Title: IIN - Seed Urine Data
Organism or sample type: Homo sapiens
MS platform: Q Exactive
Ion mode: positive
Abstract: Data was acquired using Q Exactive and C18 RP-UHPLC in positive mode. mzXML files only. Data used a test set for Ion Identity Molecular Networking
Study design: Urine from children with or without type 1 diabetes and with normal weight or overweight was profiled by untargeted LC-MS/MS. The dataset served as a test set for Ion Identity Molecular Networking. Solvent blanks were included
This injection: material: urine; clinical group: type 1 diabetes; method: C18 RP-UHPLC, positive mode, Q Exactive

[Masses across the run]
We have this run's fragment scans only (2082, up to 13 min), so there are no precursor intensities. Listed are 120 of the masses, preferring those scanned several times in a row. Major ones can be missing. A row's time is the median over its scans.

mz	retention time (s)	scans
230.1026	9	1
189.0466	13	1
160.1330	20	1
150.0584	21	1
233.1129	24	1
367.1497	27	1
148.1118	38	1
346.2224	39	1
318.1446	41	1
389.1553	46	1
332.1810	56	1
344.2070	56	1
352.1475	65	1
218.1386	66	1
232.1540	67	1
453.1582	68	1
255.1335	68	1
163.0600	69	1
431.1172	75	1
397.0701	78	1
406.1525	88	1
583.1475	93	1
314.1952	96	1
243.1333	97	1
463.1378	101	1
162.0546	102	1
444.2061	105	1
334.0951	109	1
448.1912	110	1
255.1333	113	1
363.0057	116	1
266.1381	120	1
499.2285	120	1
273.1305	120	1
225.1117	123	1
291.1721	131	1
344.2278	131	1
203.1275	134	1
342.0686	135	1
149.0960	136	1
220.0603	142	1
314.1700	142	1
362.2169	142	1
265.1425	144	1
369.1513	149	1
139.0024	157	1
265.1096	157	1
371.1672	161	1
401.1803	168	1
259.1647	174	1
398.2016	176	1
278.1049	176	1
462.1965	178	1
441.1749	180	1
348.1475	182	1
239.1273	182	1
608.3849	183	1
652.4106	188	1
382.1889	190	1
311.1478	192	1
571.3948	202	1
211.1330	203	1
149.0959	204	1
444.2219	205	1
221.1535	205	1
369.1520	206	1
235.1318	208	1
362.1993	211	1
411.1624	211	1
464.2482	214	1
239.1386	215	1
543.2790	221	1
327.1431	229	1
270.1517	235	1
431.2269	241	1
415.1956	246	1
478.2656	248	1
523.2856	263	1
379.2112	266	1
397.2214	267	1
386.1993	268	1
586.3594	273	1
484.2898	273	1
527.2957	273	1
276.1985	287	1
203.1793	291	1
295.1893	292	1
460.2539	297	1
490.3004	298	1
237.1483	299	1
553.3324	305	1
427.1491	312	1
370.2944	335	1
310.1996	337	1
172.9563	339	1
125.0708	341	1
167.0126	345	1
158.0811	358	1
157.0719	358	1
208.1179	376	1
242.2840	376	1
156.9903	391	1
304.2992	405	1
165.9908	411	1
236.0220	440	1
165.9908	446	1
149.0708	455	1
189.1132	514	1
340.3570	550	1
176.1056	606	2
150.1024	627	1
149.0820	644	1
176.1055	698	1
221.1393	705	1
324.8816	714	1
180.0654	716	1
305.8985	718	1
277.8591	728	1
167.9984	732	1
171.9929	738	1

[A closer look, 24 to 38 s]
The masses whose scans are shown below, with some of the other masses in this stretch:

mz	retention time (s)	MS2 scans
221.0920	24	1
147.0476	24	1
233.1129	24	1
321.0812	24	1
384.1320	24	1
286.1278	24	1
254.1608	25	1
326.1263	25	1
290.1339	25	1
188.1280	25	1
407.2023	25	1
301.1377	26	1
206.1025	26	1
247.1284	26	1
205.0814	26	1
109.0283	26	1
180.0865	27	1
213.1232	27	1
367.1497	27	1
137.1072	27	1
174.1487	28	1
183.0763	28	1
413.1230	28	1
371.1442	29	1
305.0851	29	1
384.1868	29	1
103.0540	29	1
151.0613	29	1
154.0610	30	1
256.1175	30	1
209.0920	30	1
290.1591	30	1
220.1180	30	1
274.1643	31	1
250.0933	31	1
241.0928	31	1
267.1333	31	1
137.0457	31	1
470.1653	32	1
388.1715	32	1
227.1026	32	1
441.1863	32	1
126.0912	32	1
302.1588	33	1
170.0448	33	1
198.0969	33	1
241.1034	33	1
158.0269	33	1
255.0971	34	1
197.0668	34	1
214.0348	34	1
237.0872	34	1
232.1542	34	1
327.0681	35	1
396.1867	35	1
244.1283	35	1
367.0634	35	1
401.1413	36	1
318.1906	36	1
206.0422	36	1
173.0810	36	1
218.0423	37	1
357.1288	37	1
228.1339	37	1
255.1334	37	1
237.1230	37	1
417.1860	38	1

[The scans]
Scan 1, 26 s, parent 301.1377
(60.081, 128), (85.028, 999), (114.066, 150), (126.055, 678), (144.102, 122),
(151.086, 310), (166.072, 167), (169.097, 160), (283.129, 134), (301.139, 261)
Tentative formulas, best first: C13H21N2O6+ 0.65. If right, neutral C13H20N2O6, [M+H]+. Assuming C13H21N2O6+: assigned product ions: 283.129 C13H19N2O5+, 169.097 C8H13N2O2+, 151.086 C8H11N2O+, 144.102 C7H14NO2+, 126.055 C6H8NO2+, 85.028 C4H5O2+, 60.081 C3H10N+.

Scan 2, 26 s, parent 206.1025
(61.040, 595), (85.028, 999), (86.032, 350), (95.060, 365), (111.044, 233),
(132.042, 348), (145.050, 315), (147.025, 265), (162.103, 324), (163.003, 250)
Best ion formula, uncertain: C8H16NO5+.
Peaks: 145.050: C6H9O4+ (loss of C2H7NO); 111.044: C6H7O2+; 85.028: C4H5O2+ (loss of C4H11NO3)
Candidates for C8H15NO5 [M+H]+, with the chance of each: 2-(Acetylamino)-2,6-Dideoxy-Alpha-Galactopyranose, CC(=O)NC1C(O)OC(C)C(O)C1O, p=0.25; 3-acetamido-3,6-dideoxy-glucose, CC(=O)NC1C(O)C(C)OC(O)C1O, p=0.06; not listed, p=0.69

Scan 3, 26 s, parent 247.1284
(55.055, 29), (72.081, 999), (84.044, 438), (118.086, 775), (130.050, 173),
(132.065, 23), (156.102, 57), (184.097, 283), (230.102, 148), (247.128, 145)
[M+H]+ of C10H18N2O5, probably gamma-glutamylvaline, CC(C)C(NC(=O)CCC(N)C(=O)O)C(=O)O.
Peaks: 247.128: C10H19N2O5+ (precursor); 230.102: C10H16NO5+ (loss of NH3); 184.097: C9H14NO3+ (loss of CH5NO2); 156.102: C8H14NO2+ (loss of C2H5NO3); 130.050: C5H8NO3+ from *C(=O)CCC(N)C(=O)O; 118.086: C5H12NO2+ from *NC(C(=O)O)C(C)C; 84.044: C4H6NO+ (loss of C6H13NO4); 72.081: C4H10N+ valine immonium
Candidates for C10H18N2O5 [M+H]+, with the chance of each: gamma-glutamylvaline, CC(C)C(NC(=O)CCC(N)C(=O)O)C(=O)O, p=0.71; 2-amino-5-[[(1S)-1-carboxybutyl]amino]-5-oxopentanoic acid, CCCC(NC(=O)CCC(N)C(=O)O)C(=O)O, p=0.04; not listed, p=0.25

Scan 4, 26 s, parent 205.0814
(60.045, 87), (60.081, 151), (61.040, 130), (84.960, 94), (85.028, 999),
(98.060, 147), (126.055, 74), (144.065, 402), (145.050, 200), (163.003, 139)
Best ion formula, uncertain: C7H13N2O5+.
Peaks: 145.050: C6H9O4+ (loss of CH4N2O); 144.065: C6H10NO3+ (loss of CH3NO2); 126.055: C6H8NO2+ (loss of CH5NO3); 98.060: C5H8NO+ (loss of C2H5NO4); 85.028: C4H5O2+ (loss of C3H8N2O3); 60.081: C3H10N+ (loss of C4H3NO5); 60.045: C2H6NO+ (loss of C5H7NO4)
Candidates, with the chance of each: Trehalamine, N=C1NC2C(O1)C(O)C(O)C2(O)CO as [M+H]+, p=0.20; NC(=O)NC1OC(CO)C(O)C(O)C1O as [M+H-H2O]+, p=0.14; 2-(carbamoylamino)-2-deoxy-galactopyranose, NC(=O)NC1C(O)OC(CO)C(O)C1O as [M+H-H2O]+, p=0.04; not listed, p=0.62

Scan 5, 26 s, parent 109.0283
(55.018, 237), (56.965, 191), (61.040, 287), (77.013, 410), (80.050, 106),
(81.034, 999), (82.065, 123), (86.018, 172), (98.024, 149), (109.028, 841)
Likely formula C6H4O2 ([M+H]+, ion C6H5O2+).

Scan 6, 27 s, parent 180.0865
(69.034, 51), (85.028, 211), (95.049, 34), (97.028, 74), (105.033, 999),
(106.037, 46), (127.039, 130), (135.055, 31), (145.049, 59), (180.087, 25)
Best ion formula, uncertain: C6H14NO5+. Much of the strong signal is not assigned to this ion.

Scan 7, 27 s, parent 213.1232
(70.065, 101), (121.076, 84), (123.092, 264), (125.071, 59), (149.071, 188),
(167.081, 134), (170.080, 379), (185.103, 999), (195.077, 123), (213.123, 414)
Likely formula C10H16N2O3 ([M+H]+, ion C10H17N2O3+).

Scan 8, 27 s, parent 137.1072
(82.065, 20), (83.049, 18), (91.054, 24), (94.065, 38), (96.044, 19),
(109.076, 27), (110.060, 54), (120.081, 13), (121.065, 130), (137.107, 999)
Ion formula C8H13N2+; adduct and structure open.

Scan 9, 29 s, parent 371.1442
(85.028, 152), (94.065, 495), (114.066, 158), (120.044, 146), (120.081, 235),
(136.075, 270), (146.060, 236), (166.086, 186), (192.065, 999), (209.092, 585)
Tentatively NC(CC(=O)c1ccccc1NC1OC(CO)C(O)C(O)C1O)C(=O)O (C16H22N2O8, [M+H]+). Class: Organooxygen compounds.
Peaks: 209.092: C10H13N2O3+ (loss of C6H10O5); 192.065: C10H10NO3+ (loss of C6H13NO5); 166.086: C9H12NO2+; 146.060: C9H8NO+; 136.075: C8H10NO+; 120.081: C8H10N+; 120.044: C7H6NO+; 94.065: C6H8N+; 85.028: C4H5O2+
Candidates for C16H22N2O8 [M+H]+, with the chance of each: NC(CC(=O)c1ccccc1NC1OC(CO)C(O)C(O)C1O)C(=O)O, p=0.61; not listed, p=0.39

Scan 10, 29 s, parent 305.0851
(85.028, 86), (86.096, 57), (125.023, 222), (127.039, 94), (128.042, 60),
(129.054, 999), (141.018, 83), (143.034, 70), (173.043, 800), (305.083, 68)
Best ion formula, uncertain: C12H17O9+. A better scan would help confirm this.
Peaks: 305.083: C12H17O9+ (precursor); 143.034: C6H7O4+ (loss of C6H10O5); 141.018: C6H5O4+ (loss of C6H12O5); 129.054: C6H9O3+ (loss of C6H8O6); 127.039: C6H7O3+ (loss of C6H10O6); 125.023: C6H5O3+ (loss of C6H12O6); 85.028: C4H5O2+

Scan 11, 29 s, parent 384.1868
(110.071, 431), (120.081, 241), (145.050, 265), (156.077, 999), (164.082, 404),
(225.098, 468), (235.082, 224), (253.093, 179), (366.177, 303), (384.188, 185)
Tentatively CC(C)CC(NC(=O)C(Cc1cnc[nH]1)NC(=O)C(N)CC(=O)O)C(=O)O or a related isomer (C16H25N5O6, [M+H]+).
Peaks: 384.188: C16H26N5O6+ (precursor); 366.177: C16H24N5O5+ (loss of H2O); 253.093: C10H13N4O4+ (loss of C6H13NO2); 235.082: C10H11N4O3+ (loss of C6H15NO3); 225.098: C9H13N4O3+ (loss of C7H13NO3); 164.082: C8H10N3O+; 156.077: C6H10N3O2+; 145.050: C6H9O4+; 120.081: C8H10N+; 110.071: C5H8N3+

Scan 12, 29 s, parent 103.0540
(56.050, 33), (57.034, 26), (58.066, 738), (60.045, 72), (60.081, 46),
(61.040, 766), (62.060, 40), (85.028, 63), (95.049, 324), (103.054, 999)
Ion formula C8H7+; adduct and structure open. This ion alone may not settle the call. Much of the strong signal is not assigned to this ion.

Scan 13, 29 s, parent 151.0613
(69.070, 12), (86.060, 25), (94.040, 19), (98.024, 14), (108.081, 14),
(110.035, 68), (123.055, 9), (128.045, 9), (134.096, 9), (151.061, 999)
Ion formula C6H7N4O+; adduct and structure open.

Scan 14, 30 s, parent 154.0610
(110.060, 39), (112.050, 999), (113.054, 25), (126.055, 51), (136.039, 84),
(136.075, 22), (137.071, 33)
Likely formula C6H7N3O2 ([M+H]+, ion C6H8N3O2+).
Peaks: 112.050: C4H6N3O+ (loss of C2H2O)
Candidates for C6H7N3O2 [M+H]+, with the chance of each: N-(2-oxo-1H-pyrimidin-6-yl)acetamide, CC(=O)Nc1ccnc(=O)[nH]1, p=0.48; not listed, p=0.52

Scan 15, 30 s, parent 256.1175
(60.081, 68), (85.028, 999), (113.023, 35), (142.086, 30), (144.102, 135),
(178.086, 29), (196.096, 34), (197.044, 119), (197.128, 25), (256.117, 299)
Tentatively 2-furoylcarnitine, C[N+](C)(C)CC(CC(=O)[O-])OC(=O)c1ccco1 (C12H17NO5, [M+H]+).
Peaks: 256.117: C12H18NO5+ (precursor); 197.044: C9H9O5+ (loss of C3H9N); 144.102: C7H14NO2+ (loss of C5H4O3); 85.028: C4H5O2+ (loss of C8H13NO3); 60.081: C3H10N+ (loss of C9H8O5)
Candidates for C12H17NO5 [M+H]+, with the chance of each: 2-furoylcarnitine, C[N+](C)(C)CC(CC(=O)[O-])OC(=O)c1ccco1, p=0.65; not listed, p=0.35

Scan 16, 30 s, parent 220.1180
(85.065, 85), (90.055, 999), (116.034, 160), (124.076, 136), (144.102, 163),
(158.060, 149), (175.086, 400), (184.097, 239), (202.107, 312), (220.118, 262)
[M+H]+ of C9H17NO5, probably pantothenic acid, CC(C)(CO)C(O)C(=O)NCCC(=O)O.
Peaks: 220.118: C9H18NO5+ (precursor); 202.107: C9H16NO4+ (loss of H2O); 184.097: C9H14NO3+ (loss of 2 H2O); 144.102: C7H14NO2+ (loss of C2H4O3); 124.076: C7H10NO+; 116.034: C4H6NO3+ from *C(=O)NCCC(=O)O; 90.055: C3H8NO2+ (loss of C6H10O3); 85.065: C5H9O+ (loss of C4H9NO4)
Candidates for C9H17NO5 [M+H]+, with the chance of each: pantothenic acid, CC(C)(CO)C(O)C(=O)NCCC(=O)O, p=0.86; not listed, p=0.14

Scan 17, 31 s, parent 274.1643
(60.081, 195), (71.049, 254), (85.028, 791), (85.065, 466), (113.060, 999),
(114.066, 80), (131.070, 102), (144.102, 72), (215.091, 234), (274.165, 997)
CAR 6:1;O, C13H23NO5, [M+H]+; acylcarnitine by its class-specific fragments.
Peaks: 274.165: C13H24NO5+ (precursor); 215.091: C10H15O5+ (loss of C3H9N); 144.102: C7H14NO2+ (loss of C6H10O3); 131.070: C6H11O3+ (loss of C7H13NO2); 113.060: C6H9O2+ (loss of C7H15NO3); 85.065: C5H9O+ (loss of C8H15NO4); 85.028: C4H5O2+ (loss of C9H19NO3); 71.049: C4H7O+; 60.081: C3H10N+

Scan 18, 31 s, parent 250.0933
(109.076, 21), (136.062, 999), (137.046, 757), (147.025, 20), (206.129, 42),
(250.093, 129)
Likely formula C10H11N5O3 ([M+H]+, ion C10H12N5O3+).
Peaks: 250.093: C10H12N5O3+ (precursor); 137.046: C5H5N4O+ (loss of C5H7NO2); 136.062: C5H6N5+ (loss of C5H6O3)
Candidates for C10H11N5O3 [M+H]+, with the chance of each: Nc1ncnc2c1ncn2C1OC(CO)C2OC21, p=0.11; Nc1ncnc2c1ncn2C1C=C(O)C(CO)O1 (in silico), p=0.07; Nc1ncnc2c1ncn2C1OC(CO)=CC1O, p=0.06; 2-(6-aminopurin-9-yl)-5-methylideneoxolane-3,4-diol, C=C1OC(n2cnc3c(N)ncnc32)C(O)C1O, p=0.03; not listed, p=0.73

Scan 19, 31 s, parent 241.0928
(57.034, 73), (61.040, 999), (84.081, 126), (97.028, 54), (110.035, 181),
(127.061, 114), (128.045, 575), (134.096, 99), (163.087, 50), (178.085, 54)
Ion formula C9H13N4O4+; adduct and structure open.
Peaks: 128.045: C4H6N3O2+ (loss of C5H7NO2); 127.061: C4H7N4O+ (loss of C5H6O3); 110.035: C4H4N3O+ (loss of C5H9NO3); 97.028: C5H5O2+ (loss of C4H8N4O2); 84.081: C5H10N+ (loss of C4H3N3O4); 57.034: C3H5O+ (loss of C6H8N4O3)

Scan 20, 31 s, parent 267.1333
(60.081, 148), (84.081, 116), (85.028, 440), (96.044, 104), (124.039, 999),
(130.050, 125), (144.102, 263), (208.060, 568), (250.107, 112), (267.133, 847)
Best ion formula, uncertain: C13H19N2O4+. This ion alone may not settle the call.
Peaks: 267.133: C13H19N2O4+ (precursor); 250.107: C13H16NO4+ (loss of NH3); 208.060: C10H10NO4+ (loss of C3H9N); 144.102: C7H14NO2+ (loss of C6H5NO2); 130.050: C5H8NO3+ (loss of C8H11NO); 124.039: C6H6NO2+ (loss of C7H13NO2); 96.044: C5H6NO+ (loss of C8H13NO3); 85.028: C4H5O2+ (loss of C9H14N2O2); 84.081: C5H10N+ (loss of C8H9NO4); 60.081: C3H10N+

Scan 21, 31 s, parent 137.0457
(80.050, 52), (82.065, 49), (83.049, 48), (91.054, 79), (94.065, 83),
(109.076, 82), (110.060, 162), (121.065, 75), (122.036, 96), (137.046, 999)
Likely formula C5H4N4O ([M+H]+, ion C5H5N4O+).

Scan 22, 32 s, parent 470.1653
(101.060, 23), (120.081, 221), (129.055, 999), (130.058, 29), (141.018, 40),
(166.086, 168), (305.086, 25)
Best ion formula, uncertain: C21H28NO11+.
Peaks: 166.086: C9H12NO2+; 129.055: C6H9O3+; 120.081: C8H10N+

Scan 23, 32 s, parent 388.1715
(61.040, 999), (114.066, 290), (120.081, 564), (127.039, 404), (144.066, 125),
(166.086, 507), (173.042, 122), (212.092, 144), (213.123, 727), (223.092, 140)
Best ion formula, uncertain: C16H26N3O8+. This ion alone may not settle the call.
Peaks: 223.092: C7H15N2O6+ (loss of C9H11NO2); 213.123: C10H17N2O3+ (loss of C6H9NO5); 212.092: C10H14NO4+ (loss of C6H12N2O4); 173.042: C5H7N3O4+•; 166.086: C9H12NO2+; 144.066: C6H10NO3+; 127.039: C6H7O3+; 120.081: C8H10N+; 114.066: C4H8N3O+

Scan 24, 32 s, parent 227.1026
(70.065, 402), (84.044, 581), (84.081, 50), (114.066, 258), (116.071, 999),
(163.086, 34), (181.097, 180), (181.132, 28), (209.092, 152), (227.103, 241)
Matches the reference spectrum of PyroGlu-Pro. Formula C10H14N2O4, ion [M+H]+, structure O=C(O)C1CCCN1C(=O)C1CCC(=O)N1.
Peaks: 227.103: C10H15N2O4+ (precursor); 209.092: C10H13N2O3+ (loss of H2O); 181.097: C9H13N2O2+ (loss of CH2O2); 116.071: C5H10NO2+ (loss of C5H5NO2); 84.081: C5H10N+ (loss of C5H5NO4); 84.044: C4H6NO+ from *C1CCC(=O)N1; 70.065: C4H8N+ pyrrolinium (proline/pyrrolidine immonium)

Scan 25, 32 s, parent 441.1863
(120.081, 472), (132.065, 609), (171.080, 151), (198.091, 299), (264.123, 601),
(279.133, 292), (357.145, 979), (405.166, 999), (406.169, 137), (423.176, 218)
Likely formula C20H28N2O9 ([M+H]+, ion C20H29N2O9+).
Peaks: 423.176: C20H27N2O8+ (loss of H2O); 405.166: C20H25N2O7+ (loss of 2 H2O); 357.145: C19H21N2O5+; 279.133: C14H19N2O4+ (loss of C6H10O5); 264.123: C14H18NO4+ (loss of C6H11NO5); 198.091: C13H12NO+; 171.080: C12H11O+; 132.065: C5H10NO3+; 120.081: C8H10N+
Candidates for C20H28N2O9 [M+H]+, with the chance of each: O=C(CNC(Cc1ccccc1)C(=O)N1CC(O)CC1C(=O)O)C(O)C(O)C(O)CO (in silico), p=0.19; not listed, p=0.81

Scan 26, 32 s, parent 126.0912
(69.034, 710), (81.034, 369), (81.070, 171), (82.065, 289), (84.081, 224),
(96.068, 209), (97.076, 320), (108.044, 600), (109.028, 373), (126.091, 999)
Ion formula C7H12NO+; adduct and structure open.
Peaks: 126.091: C7H12NO+ (precursor); 84.081: C5H10N+ (loss of C2H2O); 82.065: C5H8N+ (loss of C2H4O); 81.070: C6H9+ (loss of CH3NO); 81.034: C5H5O+ (loss of C2H7N); 69.034: C4H5O+ (loss of C3H7N)

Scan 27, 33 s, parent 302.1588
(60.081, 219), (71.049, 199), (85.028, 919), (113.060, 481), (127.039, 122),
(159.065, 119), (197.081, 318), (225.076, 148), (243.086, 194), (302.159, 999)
Lipid: CAR 7:2;O2 (C14H23NO6, [M+H]+). Only the carbons, unsaturation and extra oxygens of the chain are known.
Peaks: 302.159: C14H24NO6+ (precursor); 243.086: C11H15O6+ (loss of C3H9N); 225.076: C11H13O5+; 197.081: C10H13O4+ (loss of C4H11NO2); 159.065: C7H11O4+ (loss of C7H13NO2); 127.039: C6H7O3+ (loss of C8H17NO3); 113.060: C6H9O2+ (loss of C8H15NO4); 85.028: C4H5O2+; 71.049: C4H7O+; 60.081: C3H10N+

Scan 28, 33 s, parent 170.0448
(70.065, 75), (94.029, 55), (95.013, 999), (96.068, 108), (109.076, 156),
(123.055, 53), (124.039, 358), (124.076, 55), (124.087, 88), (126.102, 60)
Tentatively N-(2-furoyl)glycine, O=C(O)CNC(=O)c1ccco1 (C7H7NO4, [M+H]+). The call may need more than this one scan.
Peaks: 124.039: C6H6NO2+ (loss of CH2O2); 95.013: C5H3O2+ (loss of C2H5NO2); 94.029: C5H4NO+ (loss of C2H4O3); 70.065: C4H8N+ (loss of C3O4)
Candidates for C7H7NO4 [M+H]+, with the chance of each: N-(2-furoyl)glycine, O=C(O)CNC(=O)c1ccco1, p=0.52; not listed, p=0.48

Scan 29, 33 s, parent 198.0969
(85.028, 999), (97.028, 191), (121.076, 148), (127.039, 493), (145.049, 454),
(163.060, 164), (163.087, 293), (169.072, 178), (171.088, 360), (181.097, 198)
Ion formula C6H16NO6+; adduct and structure open.
Peaks: 163.060: C6H11O5+ (loss of H2O + NH3); 145.049: C6H9O4+ (loss of 2 H2O + NH3); 127.039: C6H7O3+; 97.028: C5H5O2+; 85.028: C4H5O2+

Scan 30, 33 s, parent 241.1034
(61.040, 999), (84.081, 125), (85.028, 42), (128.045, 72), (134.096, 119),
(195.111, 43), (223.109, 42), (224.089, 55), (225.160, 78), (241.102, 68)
Losses from the precursor: C6H12O6 to 61.040.

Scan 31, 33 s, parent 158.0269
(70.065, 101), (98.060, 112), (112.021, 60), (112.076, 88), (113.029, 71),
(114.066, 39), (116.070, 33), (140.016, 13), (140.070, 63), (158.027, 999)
Best ion formula, uncertain: C6H8NO2S+.
Peaks: 158.027: C6H8NO2S+ (precursor); 140.016: C6H6NOS+ (loss of H2O); 112.021: C5H6NS+ (loss of CH2O2); 98.060: C5H8NO+ (loss of COS); 70.065: C4H8N+ (loss of C2O2S)
Candidates for C6H7NO2S [M+H]+, with the chance of each: Cc1ncsc1CC(=O)O, p=0.21; not listed, p=0.79

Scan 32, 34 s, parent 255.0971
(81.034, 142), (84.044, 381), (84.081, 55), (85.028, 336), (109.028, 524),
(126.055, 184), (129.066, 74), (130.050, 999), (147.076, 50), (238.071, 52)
Level 3: related to the [M+H]+ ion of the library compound, CC=CC=CC(=O)NC(CCC(N)=O)C(=O)O, with +O -H2 (+13.9793 Da). (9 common, 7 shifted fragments) That gives C11H14N2O5 ([M+H]+). The link is tentative.
Peaks: 238.071: C11H12NO5+ (loss of NH3); 147.076: C5H11N2O3+ (loss of C6H4O2); 130.050: C5H8NO3+ (loss of C6H7NO2); 129.066: C5H9N2O2+ (loss of C6H6O3); 126.055: C6H8NO2+ (loss of C5H7NO3); 109.028: C6H5O2+ (loss of C5H10N2O3); 85.028: C4H5O2+ (loss of C7H10N2O3); 84.044: C4H6NO+ (loss of C7H9NO4); 81.034: C5H5O+ (loss of C6H10N2O4)

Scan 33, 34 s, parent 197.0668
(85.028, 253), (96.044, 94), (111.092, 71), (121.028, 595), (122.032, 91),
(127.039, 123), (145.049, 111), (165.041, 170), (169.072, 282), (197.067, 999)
Losses from the precursor: CO to 169.072, CH4O to 165.041. Tentative formulas, best first: C7H9N4O3+ 0.68. If right, neutral C7H8N4O3, [M+H]+. Assuming C7H9N4O3+: peaks explained: 169.072 C6H9N4O2+, 165.041 C6H5N4O2+, 96.044 C5H6NO+, 85.028 C4H5O2+.

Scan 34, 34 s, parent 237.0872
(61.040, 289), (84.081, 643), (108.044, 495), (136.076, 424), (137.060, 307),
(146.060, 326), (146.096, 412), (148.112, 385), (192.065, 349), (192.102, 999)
Best ion formula, uncertain: C11H13N2O4+.
Peaks: 192.065: C10H10NO3+ (loss of CH3NO); 146.096: C10H12N+ (loss of CHNO4); 146.060: C9H8NO+ (loss of C2H5NO3); 137.060: C8H9O2+ (loss of C3H4N2O2); 136.076: C8H10NO+ (loss of C3H3NO3); 108.044: C6H6NO+ (loss of C5H7NO3); 84.081: C5H10N+ (loss of C6H3NO4)

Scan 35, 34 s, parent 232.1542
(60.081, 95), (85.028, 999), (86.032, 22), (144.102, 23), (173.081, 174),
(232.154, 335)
acylcarnitine; CAR 4:0; C11H21NO4; [M+H]+.
Peaks: 232.154: C11H22NO4+ (precursor); 173.081: C8H13O4+ (loss of C3H9N); 85.028: C4H5O2+ (loss of C7H17NO2); 60.081: C3H10N+ (loss of C8H12O4)

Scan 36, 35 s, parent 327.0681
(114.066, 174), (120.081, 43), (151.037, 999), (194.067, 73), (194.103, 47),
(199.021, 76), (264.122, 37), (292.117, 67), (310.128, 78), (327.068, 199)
Likely formula C12H16O9 ([M+Na]+, ion C12H16NaO9+). A better scan would help confirm this.
Peaks: 327.068: C12H16NaO9+ (precursor); 199.021: C6H8NaO6+ (loss of C6H8O3); 151.037: C6H8NaO3+ (loss of C6H8O6)
Candidates for C12H16O9 [M+Na]+, with the chance of each: CC1=C(OC2OC(C(=O)O)C(O)C(O)C2O)C(=O)C(C)O1 (in silico), p=0.10; not listed, p=0.90

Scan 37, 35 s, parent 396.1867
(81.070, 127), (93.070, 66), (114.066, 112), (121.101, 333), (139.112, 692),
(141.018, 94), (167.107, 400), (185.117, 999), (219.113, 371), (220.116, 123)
Likely formula C16H26O10 ([M+NH4]+, ion C16H30NO10+).
Peaks: 185.117: C10H17O3+; 167.107: C10H15O2+; 141.018: C6H5O4+; 139.112: C9H15O+; 121.101: C9H13+; 93.070: C7H9+; 81.070: C6H9+

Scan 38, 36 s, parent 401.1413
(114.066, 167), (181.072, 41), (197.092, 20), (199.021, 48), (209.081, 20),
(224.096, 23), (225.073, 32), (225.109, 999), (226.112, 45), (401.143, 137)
Elutes with scan 37, and together they fit one molecule, C16H26O10, as [M+NH4]+ there and [M+Na]+ here. So this ion is probably C16H26NaO10+.
Peaks: 401.143: C16H26NaO10+ (precursor); 225.109: C10H18NaO4+ (loss of C6H8O6); 199.021: C6H8NaO6+

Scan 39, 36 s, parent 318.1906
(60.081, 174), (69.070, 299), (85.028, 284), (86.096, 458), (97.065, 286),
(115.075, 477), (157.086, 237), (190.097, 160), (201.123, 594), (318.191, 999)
Lipid: CAR 8:1;O2 (C15H27NO6, [M+H]+). The places of the oxygens and of any double bond are not determined.
Peaks: 318.191: C15H28NO6+ (precursor); 157.086: C8H13O3+ (loss of C7H15NO3); 115.075: C6H11O2+; 97.065: C6H9O+; 86.096: C5H12N+; 85.028: C4H5O2+; 69.070: C5H9+; 60.081: C3H10N+

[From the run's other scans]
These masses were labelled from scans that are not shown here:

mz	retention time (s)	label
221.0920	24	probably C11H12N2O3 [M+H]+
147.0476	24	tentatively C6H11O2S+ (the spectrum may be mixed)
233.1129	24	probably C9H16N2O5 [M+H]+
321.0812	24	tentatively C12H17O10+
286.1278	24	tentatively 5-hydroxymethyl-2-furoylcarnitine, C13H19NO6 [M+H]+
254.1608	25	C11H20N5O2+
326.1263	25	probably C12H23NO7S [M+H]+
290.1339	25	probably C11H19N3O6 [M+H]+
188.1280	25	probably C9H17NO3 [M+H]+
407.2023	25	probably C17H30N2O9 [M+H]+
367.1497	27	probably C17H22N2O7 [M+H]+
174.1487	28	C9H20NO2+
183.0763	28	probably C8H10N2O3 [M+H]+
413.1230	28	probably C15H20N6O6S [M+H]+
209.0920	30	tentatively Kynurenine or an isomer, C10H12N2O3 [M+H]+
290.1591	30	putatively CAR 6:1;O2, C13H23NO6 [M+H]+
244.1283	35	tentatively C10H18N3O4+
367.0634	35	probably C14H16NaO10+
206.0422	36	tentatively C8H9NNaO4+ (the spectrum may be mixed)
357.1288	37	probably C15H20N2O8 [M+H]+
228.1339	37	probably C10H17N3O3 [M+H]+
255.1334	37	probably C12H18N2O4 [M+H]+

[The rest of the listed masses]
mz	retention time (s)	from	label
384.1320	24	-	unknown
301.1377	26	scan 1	unknown
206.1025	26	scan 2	tentatively C8H16NO5+
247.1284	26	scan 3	likely gamma-glutamylvaline, C10H18N2O5 [M+H]+
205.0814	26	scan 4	tentatively C7H13N2O5+
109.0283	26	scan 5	probably C6H4O2 [M+H]+
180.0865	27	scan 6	tentatively C6H14NO5+ (the spectrum may be mixed)
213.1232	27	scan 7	probably C10H16N2O3 [M+H]+
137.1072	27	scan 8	probably C8H13N2+
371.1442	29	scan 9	tentatively NC(CC(=O)c1ccccc1NC1OC(CO)C(O)C(O)C1O)C(=O)O, C16H22N2O8 [M+H]+
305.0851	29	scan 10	tentatively C12H17O9+
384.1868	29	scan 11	tentatively CC(C)CC(NC(=O)C(Cc1cnc[nH]1)NC(=O)C(N)CC(=O)O)C(=O)O or an isomer, C16H25N5O6 [M+H]+
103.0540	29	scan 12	probably C8H7+ (the spectrum may be mixed)
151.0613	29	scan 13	probably C6H7N4O+
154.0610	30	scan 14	probably C6H7N3O2 [M+H]+
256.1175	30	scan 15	tentatively 2-furoylcarnitine, C12H17NO5 [M+H]+
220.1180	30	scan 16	likely pantothenic acid, C9H17NO5 [M+H]+
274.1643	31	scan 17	CAR 6:1;O, C13H23NO5 [M+H]+
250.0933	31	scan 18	probably C10H11N5O3 [M+H]+
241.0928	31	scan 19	C9H13N4O4+
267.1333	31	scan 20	tentatively C13H19N2O4+
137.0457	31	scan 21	probably C5H4N4O [M+H]+
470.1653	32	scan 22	tentatively C21H28NO11+
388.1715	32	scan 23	tentatively C16H26N3O8+
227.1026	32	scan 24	putatively PyroGlu-Pro, C10H14N2O4 [M+H]+
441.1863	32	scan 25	probably C20H28N2O9 [M+H]+
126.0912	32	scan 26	C7H12NO+
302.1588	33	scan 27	CAR 7:2;O2, C14H23NO6 [M+H]+
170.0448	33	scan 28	tentatively N-(2-furoyl)glycine, C7H7NO4 [M+H]+
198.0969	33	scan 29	C6H16NO6+
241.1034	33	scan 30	unknown
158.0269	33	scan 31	tentatively C6H8NO2S+
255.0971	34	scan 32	probably C11H14N2O5 [M+H]+
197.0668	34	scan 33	unknown
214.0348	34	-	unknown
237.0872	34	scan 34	tentatively C11H13N2O4+
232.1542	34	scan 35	CAR 4:0, C11H21NO4 [M+H]+
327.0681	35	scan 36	probably C12H16O9 [M+Na]+
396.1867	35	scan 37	probably C16H26O10 [M+NH4]+
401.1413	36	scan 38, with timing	probably [M+Na]+ of the molecule that gives 396.1867 (C16H26O10)
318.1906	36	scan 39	CAR 8:1;O2, C15H27NO6 [M+H]+
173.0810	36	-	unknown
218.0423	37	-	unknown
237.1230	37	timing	probably [M+H-H2O]+ of the molecule that gives 255.1334 (C12H18N2O4)
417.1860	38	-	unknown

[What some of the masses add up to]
- At 35 s, 2 masses probably come from one molecule, C16H26O10: 396.1867 [M+NH4]+ and 401.1413 [M+Na]+.
- At 37 s, 2 masses probably come from one molecule, C12H18N2O4: 255.1334 [M+H]+ and 237.1230 [M+H-H2O]+.